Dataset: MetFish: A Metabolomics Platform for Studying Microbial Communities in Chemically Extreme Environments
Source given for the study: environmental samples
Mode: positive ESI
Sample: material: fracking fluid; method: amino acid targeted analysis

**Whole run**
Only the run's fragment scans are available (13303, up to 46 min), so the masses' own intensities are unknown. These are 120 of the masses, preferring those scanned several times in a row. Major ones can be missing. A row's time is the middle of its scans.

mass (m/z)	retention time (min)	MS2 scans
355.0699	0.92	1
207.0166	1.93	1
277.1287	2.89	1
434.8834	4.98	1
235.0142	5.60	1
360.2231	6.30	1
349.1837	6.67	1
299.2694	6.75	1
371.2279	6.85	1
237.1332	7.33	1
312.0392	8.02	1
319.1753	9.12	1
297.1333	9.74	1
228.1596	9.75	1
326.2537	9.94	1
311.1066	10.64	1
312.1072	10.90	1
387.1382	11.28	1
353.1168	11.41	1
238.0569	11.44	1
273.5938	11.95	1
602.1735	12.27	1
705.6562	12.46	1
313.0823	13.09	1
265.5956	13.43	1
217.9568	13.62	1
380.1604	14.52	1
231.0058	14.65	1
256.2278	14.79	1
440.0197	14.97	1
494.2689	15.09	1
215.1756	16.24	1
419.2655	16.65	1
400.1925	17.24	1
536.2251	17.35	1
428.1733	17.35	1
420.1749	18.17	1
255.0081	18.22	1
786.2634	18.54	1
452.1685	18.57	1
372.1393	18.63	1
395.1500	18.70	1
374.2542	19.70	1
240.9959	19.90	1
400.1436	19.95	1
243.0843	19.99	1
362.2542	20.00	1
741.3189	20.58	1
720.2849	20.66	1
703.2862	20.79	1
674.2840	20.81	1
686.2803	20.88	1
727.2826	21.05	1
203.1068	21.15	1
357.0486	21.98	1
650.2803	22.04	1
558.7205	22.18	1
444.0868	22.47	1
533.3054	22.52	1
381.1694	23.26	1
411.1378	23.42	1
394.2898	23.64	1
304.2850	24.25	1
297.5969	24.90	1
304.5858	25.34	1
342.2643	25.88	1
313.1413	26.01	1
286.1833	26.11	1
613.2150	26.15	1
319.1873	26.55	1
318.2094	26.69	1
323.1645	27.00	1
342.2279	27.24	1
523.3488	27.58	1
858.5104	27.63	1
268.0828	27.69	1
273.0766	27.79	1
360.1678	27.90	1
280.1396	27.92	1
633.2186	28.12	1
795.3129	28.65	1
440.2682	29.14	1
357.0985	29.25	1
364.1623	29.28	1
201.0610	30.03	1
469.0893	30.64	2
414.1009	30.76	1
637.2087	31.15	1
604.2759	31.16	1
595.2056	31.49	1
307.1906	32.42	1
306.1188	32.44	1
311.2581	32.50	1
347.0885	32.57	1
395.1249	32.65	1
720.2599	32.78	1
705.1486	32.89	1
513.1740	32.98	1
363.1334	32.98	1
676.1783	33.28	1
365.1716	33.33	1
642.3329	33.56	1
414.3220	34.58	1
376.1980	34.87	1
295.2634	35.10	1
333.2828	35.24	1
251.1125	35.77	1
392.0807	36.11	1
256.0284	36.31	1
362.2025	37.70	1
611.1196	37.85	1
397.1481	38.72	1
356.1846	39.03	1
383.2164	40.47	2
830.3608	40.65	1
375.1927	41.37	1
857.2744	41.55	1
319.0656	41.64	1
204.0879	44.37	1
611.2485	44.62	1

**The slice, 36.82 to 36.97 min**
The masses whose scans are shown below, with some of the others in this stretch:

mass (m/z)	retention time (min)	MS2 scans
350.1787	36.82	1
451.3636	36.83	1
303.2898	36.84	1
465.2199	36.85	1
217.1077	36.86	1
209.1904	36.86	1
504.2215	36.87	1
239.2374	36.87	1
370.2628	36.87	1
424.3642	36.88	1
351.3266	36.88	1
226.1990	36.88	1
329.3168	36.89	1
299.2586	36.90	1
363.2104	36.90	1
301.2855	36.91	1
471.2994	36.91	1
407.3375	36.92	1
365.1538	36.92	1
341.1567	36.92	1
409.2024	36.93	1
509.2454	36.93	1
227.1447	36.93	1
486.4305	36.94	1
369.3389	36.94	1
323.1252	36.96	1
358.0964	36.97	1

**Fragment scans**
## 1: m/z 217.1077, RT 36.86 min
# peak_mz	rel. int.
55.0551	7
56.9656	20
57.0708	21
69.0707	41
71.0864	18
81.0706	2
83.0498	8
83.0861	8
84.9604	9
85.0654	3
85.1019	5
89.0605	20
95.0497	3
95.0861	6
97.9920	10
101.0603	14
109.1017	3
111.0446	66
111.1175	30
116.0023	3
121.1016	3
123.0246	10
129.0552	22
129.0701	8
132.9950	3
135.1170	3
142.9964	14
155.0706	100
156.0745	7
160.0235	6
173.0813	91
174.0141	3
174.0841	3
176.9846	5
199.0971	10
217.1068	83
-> Composition C10H17O5+; not identified further.
Peak assignments:
55.0551 C4H7+
57.0708 C4H9+
69.0707 C5H9+
71.0864 C5H11+
83.0498 C5H7O+
83.0861 C6H11+
85.1019 C6H13+
89.0605 C4H9O2+
95.0861 C7H11+
101.0603 C5H9O2+
111.0446 C6H7O2+
111.1175 C8H15+
129.0552 C6H9O3+ (loss of C4H8O2)
155.0706 C8H11O3+ (loss of C2H6O2)
173.0813 C8H13O4+ (loss of C2H4O)
199.0971 C10H15O4+ (loss of H2O)
217.1068 C10H17O5+ (precursor)

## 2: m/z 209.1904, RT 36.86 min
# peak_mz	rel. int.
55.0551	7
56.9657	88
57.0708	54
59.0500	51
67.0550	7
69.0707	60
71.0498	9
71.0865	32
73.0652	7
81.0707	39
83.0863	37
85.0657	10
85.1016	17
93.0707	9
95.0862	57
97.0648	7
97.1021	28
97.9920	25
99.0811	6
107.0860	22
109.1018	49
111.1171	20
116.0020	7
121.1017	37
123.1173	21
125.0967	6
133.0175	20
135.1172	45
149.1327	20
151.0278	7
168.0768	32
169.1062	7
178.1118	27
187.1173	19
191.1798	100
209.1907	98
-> Likely formula C14H24O ([M+H]+, ion C14H25O+).
Peak assignments:
55.0551 C4H7+
57.0708 C4H9+
59.0500 C3H7O+
67.0550 C5H7+
69.0707 C5H9+
71.0498 C4H7O+
71.0865 C5H11+
73.0652 C4H9O+
81.0707 C6H9+
83.0863 C6H11+
85.0657 C5H9O+
85.1016 C6H13+
93.0707 C7H9+
95.0862 C7H11+
97.0648 C6H9O+
97.1021 C7H13+
99.0811 C6H11O+
107.0860 C8H11+
109.1018 C8H13+
111.1171 C8H15+ (loss of C6H10O)
121.1017 C9H13+ (loss of C5H12O)
123.1173 C9H15+ (loss of C5H10O)
125.0967 C8H13O+ (loss of C6H12)
135.1172 C10H15+ (loss of C4H10O)
149.1327 C11H17+ (loss of C3H8O)
191.1798 C14H23+ (loss of H2O)
209.1907 C14H25O+ (precursor)

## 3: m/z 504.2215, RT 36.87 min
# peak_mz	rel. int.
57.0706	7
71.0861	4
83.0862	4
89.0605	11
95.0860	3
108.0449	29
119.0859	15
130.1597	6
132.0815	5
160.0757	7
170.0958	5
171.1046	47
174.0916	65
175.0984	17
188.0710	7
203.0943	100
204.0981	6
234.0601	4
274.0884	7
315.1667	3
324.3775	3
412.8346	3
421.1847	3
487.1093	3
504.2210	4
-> Small ions: 132.0815 C9H10N+, 130.1597 C8H20N+, 119.0859 C9H11+, 108.0449 C6H6NO+, 89.0605 C4H9O2+, 57.0706 C4H9+.

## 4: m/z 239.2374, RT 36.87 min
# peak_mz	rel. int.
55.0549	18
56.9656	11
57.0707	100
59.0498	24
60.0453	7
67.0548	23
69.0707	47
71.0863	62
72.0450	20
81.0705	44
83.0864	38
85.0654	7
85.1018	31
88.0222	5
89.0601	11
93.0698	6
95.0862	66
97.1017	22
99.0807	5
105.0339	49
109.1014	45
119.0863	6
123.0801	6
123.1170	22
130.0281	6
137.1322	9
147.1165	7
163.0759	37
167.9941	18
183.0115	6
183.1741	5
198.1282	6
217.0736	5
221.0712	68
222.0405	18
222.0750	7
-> Composition C16H31O+; not identified further.
Peak assignments:
55.0549 C4H7+
57.0707 C4H9+
59.0498 C3H7O+
67.0548 C5H7+
69.0707 C5H9+
71.0863 C5H11+
81.0705 C6H9+
83.0864 C6H11+
85.0654 C5H9O+
85.1018 C6H13+
93.0698 C7H9+
95.0862 C7H11+
97.1017 C7H13+
99.0807 C6H11O+
109.1014 C8H13+
123.1170 C9H15+

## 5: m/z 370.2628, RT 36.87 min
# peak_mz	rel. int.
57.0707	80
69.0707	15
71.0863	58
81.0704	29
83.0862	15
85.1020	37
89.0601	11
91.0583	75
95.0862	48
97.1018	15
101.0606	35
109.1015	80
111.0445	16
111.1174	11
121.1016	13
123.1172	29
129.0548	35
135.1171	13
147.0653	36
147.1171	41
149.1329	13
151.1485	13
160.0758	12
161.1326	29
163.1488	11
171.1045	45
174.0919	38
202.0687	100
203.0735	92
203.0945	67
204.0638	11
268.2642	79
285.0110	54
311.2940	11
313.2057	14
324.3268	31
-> Small ions: 163.1488 C12H19+, 151.1485 C11H19+, 149.1329 C11H17+, 147.1171 C11H15+, 135.1171 C10H15+, 123.1172 C9H15+, 121.1016 C9H13+, 111.1174 C8H15+, 111.0445 C6H7O2+, 109.1015 C8H13+, 101.0606 C5H9O2+, 97.1018 C7H13+, 95.0862 C7H11+, 89.0601 C4H9O2+, 85.1020 C6H13+, 83.0862 C6H11+, 81.0704 C6H9+, 71.0863 C5H11+, 69.0707 C5H9+, 57.0707 C4H9+.

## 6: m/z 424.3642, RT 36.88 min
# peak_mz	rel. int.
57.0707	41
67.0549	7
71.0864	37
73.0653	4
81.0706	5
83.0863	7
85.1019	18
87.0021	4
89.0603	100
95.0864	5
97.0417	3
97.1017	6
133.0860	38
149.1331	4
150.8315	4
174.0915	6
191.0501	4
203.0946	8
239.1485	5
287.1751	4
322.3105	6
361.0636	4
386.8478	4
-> Likely Laureth-5, CCCCCCCCCCCCOCCOCCOCCOCCOCCO or a close isomer (C22H46O6, [M+NH4]+). Likely class: Organooxygen compounds.
Peak assignments:
57.0707 C4H9+
67.0549 C5H7+
71.0864 C5H11+
73.0653 C4H9O+
81.0706 C6H9+
83.0863 C6H11+
85.1019 C6H13+
95.0864 C7H11+
97.1017 C7H13+
Possible structures for C22H46O6 [M+NH4]+ (probability):
Laureth-5, CCCCCCCCCCCCOCCOCCOCCOCCOCCO: 33%
CCCCCC(C)CCCCCOCCOCCOCCOCCOCCO: 7%
CCCCCCCCC(C)CCOCCOCCOCCOCCOCCO: 6%
CCCCCCC(C)CCCCOCCOCCOCCOCCOCCO: 3%
not listed: 51%

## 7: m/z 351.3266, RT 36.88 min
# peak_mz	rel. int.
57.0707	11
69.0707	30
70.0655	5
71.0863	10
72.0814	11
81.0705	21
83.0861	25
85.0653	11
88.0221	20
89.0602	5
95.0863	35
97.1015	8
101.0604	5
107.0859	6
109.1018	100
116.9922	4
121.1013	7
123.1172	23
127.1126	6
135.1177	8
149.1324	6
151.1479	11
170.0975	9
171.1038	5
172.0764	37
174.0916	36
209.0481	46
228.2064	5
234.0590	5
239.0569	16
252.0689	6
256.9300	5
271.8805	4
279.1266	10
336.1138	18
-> Best ion formula, uncertain: C23H43O2+.
Peak assignments:
57.0707 C4H9+
69.0707 C5H9+
71.0863 C5H11+
81.0705 C6H9+
83.0861 C6H11+
85.0653 C5H9O+
95.0863 C7H11+
97.1015 C7H13+
101.0604 C5H9O2+
107.0859 C8H11+
109.1018 C8H13+
121.1013 C9H13+
123.1172 C9H15+
127.1126 C8H15O+
135.1177 C10H15+
149.1324 C11H17+

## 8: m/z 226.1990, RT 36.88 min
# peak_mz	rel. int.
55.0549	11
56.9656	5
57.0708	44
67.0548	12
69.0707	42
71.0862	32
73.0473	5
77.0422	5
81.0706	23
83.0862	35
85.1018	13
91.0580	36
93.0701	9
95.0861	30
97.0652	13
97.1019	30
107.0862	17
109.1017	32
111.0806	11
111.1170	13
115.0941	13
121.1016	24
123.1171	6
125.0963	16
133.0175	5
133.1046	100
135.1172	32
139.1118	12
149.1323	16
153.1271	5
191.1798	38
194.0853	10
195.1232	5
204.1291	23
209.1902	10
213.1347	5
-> Not annotated.

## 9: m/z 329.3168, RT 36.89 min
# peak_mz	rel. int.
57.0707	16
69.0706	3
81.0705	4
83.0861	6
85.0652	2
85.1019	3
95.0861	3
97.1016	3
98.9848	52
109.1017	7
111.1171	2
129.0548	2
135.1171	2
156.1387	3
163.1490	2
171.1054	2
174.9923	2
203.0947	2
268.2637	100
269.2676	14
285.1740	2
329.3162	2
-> Tentatively N,N-dimethyl-3-(tetradecanoylamino)propan-1-amine oxide, CCCCCCCCCCCCCC(=O)NCCC[N+](C)(C)[O-] or a related isomer (C19H40N2O2, [M+H]+).
Peak assignments:
57.0707 C4H9+
83.0861 C6H11+
109.1017 C8H13+
268.2637 C17H34NO+ (loss of C2H7NO)
329.3162 C19H41N2O2+ (precursor)

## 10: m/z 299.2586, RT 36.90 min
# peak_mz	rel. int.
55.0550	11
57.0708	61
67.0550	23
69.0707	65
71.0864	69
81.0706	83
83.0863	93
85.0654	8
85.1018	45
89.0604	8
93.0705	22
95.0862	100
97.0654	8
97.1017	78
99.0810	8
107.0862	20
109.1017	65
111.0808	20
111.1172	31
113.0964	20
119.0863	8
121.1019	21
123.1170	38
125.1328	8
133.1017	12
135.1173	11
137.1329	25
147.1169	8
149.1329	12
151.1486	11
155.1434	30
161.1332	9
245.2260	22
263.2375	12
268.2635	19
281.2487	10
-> Composition C18H35O3+; not identified further.
Peak assignments:
55.0550 C4H7+
57.0708 C4H9+
67.0550 C5H7+
69.0707 C5H9+
71.0864 C5H11+
81.0706 C6H9+
83.0863 C6H11+
85.0654 C5H9O+
85.1018 C6H13+
93.0705 C7H9+
95.0862 C7H11+
97.0654 C6H9O+
97.1017 C7H13+
99.0810 C6H11O+
107.0862 C8H11+
109.1017 C8H13+
111.0808 C7H11O+
111.1172 C8H15+
113.0964 C7H13O+
119.0863 C9H11+
121.1019 C9H13+
123.1170 C9H15+
125.1328 C9H17+
133.1017 C10H13+
135.1173 C10H15+
137.1329 C10H17+
147.1169 C11H15+
149.1329 C11H17+
151.1486 C11H19+
155.1434 C10H19O+
161.1332 C12H17+
263.2375 C18H31O+ (loss of 2 H2O)
281.2487 C18H33O2+ (loss of H2O)

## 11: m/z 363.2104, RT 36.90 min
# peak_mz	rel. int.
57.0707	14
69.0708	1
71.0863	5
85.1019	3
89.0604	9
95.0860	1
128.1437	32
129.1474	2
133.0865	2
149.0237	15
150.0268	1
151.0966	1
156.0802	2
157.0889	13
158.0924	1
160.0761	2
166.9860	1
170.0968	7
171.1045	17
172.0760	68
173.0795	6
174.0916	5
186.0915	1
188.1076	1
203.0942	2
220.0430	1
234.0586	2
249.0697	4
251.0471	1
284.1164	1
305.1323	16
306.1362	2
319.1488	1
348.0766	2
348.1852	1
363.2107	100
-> Tentatively N,N-dibutyl-5-(dimethylamino)naphthalene-1-sulfonamide, CCCCN(CCCC)S(=O)(=O)c1cccc2c(N(C)C)cccc12 or a related isomer (C20H30N2O2S, [M+H]+).
Peak assignments:
57.0707 C4H9+
71.0863 C5H11+
128.1437 C8H18N+
157.0889 C11H11N+•
172.0760 C11H10NO+
249.0697 C12H13N2O2S+
305.1323 C16H21N2O2S+ (loss of C4H10)
363.2107 C20H31N2O2S+ (precursor)
Possible structures for C20H30N2O2S [M+H]+ (probability):
N,N-dibutyl-5-(dimethylamino)naphthalene-1-sulfonamide, CCCCN(CCCC)S(=O)(=O)c1cccc2c(N(C)C)cccc12: 30%
5-(dimethylamino)-N-octylnaphthalene-1-sulfonamide, CCCCCCCCNS(=O)(=O)c1cccc2c(N(C)C)cccc12: 18%
not listed: 52%

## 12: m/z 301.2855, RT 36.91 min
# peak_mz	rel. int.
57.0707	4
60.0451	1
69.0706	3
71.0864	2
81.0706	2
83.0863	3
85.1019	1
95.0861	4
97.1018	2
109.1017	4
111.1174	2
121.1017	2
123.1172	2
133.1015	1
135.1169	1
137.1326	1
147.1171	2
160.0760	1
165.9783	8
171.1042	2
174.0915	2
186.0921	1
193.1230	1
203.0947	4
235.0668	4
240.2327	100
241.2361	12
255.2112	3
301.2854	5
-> Tentatively lauramidopropyl dimethylamine oxide, CCCCCCCCCCCC(=O)NCCC[N+](C)(C)[O-] or a related isomer (C17H36N2O2, [M+H]+).
Peak assignments:
109.1017 C8H13+
240.2327 C15H30NO+ (loss of C2H7NO)
301.2854 C17H37N2O2+ (precursor)
Possible structures for C17H36N2O2 [M+H]+ (probability):
lauramidopropyl dimethylamine oxide, CCCCCCCCCCCC(=O)NCCC[N+](C)(C)[O-]: 43%
not listed: 57%

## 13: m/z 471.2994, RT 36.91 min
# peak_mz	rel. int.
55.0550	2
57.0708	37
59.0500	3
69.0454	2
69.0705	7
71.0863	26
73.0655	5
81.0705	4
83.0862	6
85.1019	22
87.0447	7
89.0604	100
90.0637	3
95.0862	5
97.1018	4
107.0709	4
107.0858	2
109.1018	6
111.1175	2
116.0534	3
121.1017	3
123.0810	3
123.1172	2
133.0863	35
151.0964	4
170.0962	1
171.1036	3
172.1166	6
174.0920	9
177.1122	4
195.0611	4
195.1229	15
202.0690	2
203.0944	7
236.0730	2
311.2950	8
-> Tentatively CCCCCCCCCCCCCCOCCOCCOCCOCCOS(=O)(=O)O or a related isomer (C22H46O8S, [M+H]+).
Peak assignments:
57.0708 C4H9+
69.0705 C5H9+
71.0863 C5H11+
73.0655 C4H9O+
83.0862 C6H11+
85.1019 C6H13+
87.0447 C4H7O2+
89.0604 C4H9O2+
95.0862 C7H11+
107.0709 C4H11O3+
109.1018 C8H13+
133.0863 C6H13O3+
151.0964 C6H15O4+
195.1229 C8H19O5+
311.2950 C20H39O2+
Possible structures for C22H46O8S [M+H]+ (probability):
CCCCCCCCCCCCCCOCCOCCOCCOCCOS(=O)(=O)O: 29%
not listed: 71%

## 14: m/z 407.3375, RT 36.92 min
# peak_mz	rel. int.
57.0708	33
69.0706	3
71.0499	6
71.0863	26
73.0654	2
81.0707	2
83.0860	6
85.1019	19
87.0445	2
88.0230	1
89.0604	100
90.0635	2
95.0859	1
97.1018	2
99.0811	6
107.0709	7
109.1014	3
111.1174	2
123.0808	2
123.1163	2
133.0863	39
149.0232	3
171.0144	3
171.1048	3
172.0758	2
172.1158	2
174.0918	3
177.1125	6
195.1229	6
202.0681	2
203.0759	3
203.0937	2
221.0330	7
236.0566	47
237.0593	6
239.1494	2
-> Appears at about the same time as scan 6, and the two masses fit one molecule, C22H46O6, as [M+NH4]+ there and [M+H]+ here. So this ion is probably C22H47O6+.
Peak assignments:
57.0708 C4H9+
71.0499 C4H7O+
71.0863 C5H11+
83.0860 C6H11+
85.1019 C6H13+
99.0811 C6H11O+
107.0709 C4H11O3+
195.1229 C8H19O5+

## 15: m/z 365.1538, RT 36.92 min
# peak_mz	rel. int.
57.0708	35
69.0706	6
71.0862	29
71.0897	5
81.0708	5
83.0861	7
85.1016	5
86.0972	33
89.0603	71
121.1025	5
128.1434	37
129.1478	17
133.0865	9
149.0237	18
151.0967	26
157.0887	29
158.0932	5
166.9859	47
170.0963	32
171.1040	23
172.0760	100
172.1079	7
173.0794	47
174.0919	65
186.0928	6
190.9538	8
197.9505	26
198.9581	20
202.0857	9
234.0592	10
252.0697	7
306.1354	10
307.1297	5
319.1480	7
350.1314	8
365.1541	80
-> Likely formula C18H24N2O4S ([M+H]+, ion C18H25N2O4S+).
Peak assignments:
57.0708 C4H9+
69.0706 C5H9+
71.0862 C5H11+
81.0708 C6H9+
83.0861 C6H11+
85.1016 C6H13+
86.0972 C5H12N+
121.1025 C9H13+
128.1434 C8H18N+
149.0237 C8H5O3+
151.0967 C6H15O4+
157.0887 C11H11N+•
172.0760 C11H10NO+
186.0928 C12H12NO+
234.0592 C12H12NO2S+
252.0697 C12H14NO3S+
319.1480 C17H23N2O2S+ (loss of CH2O2)
365.1541 C18H25N2O4S+ (precursor)
Possible structures for C18H24N2O4S [M+H]+ (probability):
CC(C)CC(NS(=O)(=O)c1cccc2c(N(C)C)cccc12)C(=O)O: 8%
CCC(C)C(NS(=O)(=O)c1cccc2c(N(C)C)cccc12)C(=O)O: 7%
not listed: 85%

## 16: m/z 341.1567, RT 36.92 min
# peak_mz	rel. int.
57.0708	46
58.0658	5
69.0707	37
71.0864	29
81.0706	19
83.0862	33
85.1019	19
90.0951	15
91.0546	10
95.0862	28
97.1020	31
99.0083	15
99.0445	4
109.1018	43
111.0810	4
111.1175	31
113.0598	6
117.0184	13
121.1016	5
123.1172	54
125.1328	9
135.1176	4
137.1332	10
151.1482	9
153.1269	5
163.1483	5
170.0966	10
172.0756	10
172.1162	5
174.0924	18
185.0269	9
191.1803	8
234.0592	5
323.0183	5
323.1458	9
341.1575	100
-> Tentative formulas, best first: C12H25N2O9+, score 0.52; C15H26NaO7+, score 0.10. The first would be C12H24N2O9 as [M+H]+. Under C12H25N2O9+: assigned ions: 323.1458 C12H23N2O8+, 151.1482 C11H19+, 137.1332 C10H17+, 135.1176 C10H15+, 125.1328 C9H17+, 123.1172 C9H15+, 121.1016 C9H13+, 117.0184 C4H5O4+, 113.0598 C6H9O2+, 111.1175 C8H15+, 111.0810 C7H11O+, 109.1018 C8H13+, 99.0445 C5H7O2+, 99.0083 C4H3O3+, 97.1020 C7H13+, 95.0862 C7H11+, 91.0546 C7H7+, 85.1019 C6H13+, 83.0862 C6H11+, 81.0706 C6H9+, 71.0864 C5H11+, 69.0707 C5H9+, 58.0658 C3H8N+, 57.0708 C4H9+.

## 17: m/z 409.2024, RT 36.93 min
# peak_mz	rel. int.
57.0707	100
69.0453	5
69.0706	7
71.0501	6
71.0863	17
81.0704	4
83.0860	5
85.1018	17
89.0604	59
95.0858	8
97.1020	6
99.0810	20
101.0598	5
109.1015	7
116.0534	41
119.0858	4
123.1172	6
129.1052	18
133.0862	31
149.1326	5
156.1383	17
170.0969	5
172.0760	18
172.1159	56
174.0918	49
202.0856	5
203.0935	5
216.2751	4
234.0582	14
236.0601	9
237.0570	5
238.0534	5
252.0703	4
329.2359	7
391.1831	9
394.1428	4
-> Small ions: 123.1172 C9H15+, 109.1015 C8H13+, 99.0810 C6H11O+, 97.1020 C7H13+, 95.0858 C7H11+, 89.0604 C4H9O2+, 85.1018 C6H13+, 83.0860 C6H11+, 71.0863 C5H11+, 71.0501 C4H7O+, 69.0706 C5H9+, 57.0707 C4H9+.

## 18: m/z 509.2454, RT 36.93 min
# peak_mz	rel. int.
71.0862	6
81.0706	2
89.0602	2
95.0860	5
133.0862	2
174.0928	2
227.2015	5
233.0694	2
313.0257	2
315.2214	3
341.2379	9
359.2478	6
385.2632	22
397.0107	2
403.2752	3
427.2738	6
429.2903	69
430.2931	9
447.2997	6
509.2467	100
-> Losses from the precursor: SO3 to 429.2903. Small ions: 95.0860 C7H11+, 71.0862 C5H11+.

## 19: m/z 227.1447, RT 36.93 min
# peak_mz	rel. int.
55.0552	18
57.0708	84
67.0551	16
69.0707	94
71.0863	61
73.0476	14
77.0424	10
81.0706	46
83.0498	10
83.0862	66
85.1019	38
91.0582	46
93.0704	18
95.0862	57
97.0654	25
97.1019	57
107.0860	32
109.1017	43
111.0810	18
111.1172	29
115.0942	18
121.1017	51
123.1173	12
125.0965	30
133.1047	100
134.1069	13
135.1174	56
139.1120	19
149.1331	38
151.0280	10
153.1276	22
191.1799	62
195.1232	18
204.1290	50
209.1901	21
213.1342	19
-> Small ions: 149.1331 C11H17+, 135.1174 C10H15+, 121.1017 C9H13+, 109.1017 C8H13+, 107.0860 C8H11+, 97.0654 C6H9O+, 95.0862 C7H11+, 93.0704 C7H9+, 83.0862 C6H11+, 83.0498 C5H7O+, 81.0706 C6H9+, 69.0707 C5H9+, 67.0551 C5H7+, 57.0708 C4H9+, 55.0552 C4H7+.

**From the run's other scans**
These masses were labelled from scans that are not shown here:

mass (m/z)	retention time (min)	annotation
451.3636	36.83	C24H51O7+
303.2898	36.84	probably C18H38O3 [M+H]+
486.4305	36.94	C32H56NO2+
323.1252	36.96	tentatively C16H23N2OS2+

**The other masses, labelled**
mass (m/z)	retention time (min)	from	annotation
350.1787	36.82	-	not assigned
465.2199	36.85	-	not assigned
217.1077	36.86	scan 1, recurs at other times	C10H17O5+ (perhaps background, or a peak's tail)
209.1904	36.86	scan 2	probably C14H24O [M+H]+
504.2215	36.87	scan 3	not assigned
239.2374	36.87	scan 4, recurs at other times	C16H31O+ (perhaps background, or a peak's tail)
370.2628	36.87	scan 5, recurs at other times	not assigned (perhaps background, or a peak's tail)
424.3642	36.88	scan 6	likely Laureth-5 or an isomer, C22H46O6 [M+NH4]+, usually a lab contaminant
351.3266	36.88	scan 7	tentatively C23H43O2+
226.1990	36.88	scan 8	not assigned
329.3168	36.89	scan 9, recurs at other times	tentatively N,N-dimethyl-3-(tetradecanoylamino)propan-1-amine oxide or an isomer, C19H40N2O2 [M+H]+, usually a lab contaminant (perhaps background, or a peak's tail)
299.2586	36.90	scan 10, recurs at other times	C18H35O3+ (perhaps background, or a peak's tail)
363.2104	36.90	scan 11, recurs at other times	tentatively N,N-dibutyl-5-(dimethylamino)naphthalene-1-sulfonamide or an isomer, C20H30N2O2S [M+H]+ (perhaps background, or a peak's tail)
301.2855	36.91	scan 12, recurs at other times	tentatively lauramidopropyl dimethylamine oxide or an isomer, C17H36N2O2 [M+H]+, usually a lab contaminant (perhaps background, or a peak's tail)
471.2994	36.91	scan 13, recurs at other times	tentatively CCCCCCCCCCCCCCOCCOCCOCCOCCOS(=O)(=O)O or an isomer, C22H46O8S [M+H]+, usually a lab contaminant (perhaps background, or a peak's tail)
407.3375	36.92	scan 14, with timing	probably [M+H]+ of the molecule that gives 424.3642 (likely Laureth-5 or an isomer), usually a lab contaminant
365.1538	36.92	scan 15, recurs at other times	probably C18H24N2O4S [M+H]+ (perhaps background, or a peak's tail)
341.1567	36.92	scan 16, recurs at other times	not assigned (perhaps background, or a peak's tail)
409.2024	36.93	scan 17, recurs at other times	not assigned (perhaps background, or a peak's tail)
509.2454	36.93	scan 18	not assigned
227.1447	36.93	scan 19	not assigned
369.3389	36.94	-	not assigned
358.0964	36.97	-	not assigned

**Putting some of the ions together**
- At 36.88 min, 2 masses probably come from one molecule, likely Laureth-5 or an isomer (C22H46O6), usually a lab contaminant: 424.3642 [M+NH4]+ and 407.3375 [M+H]+.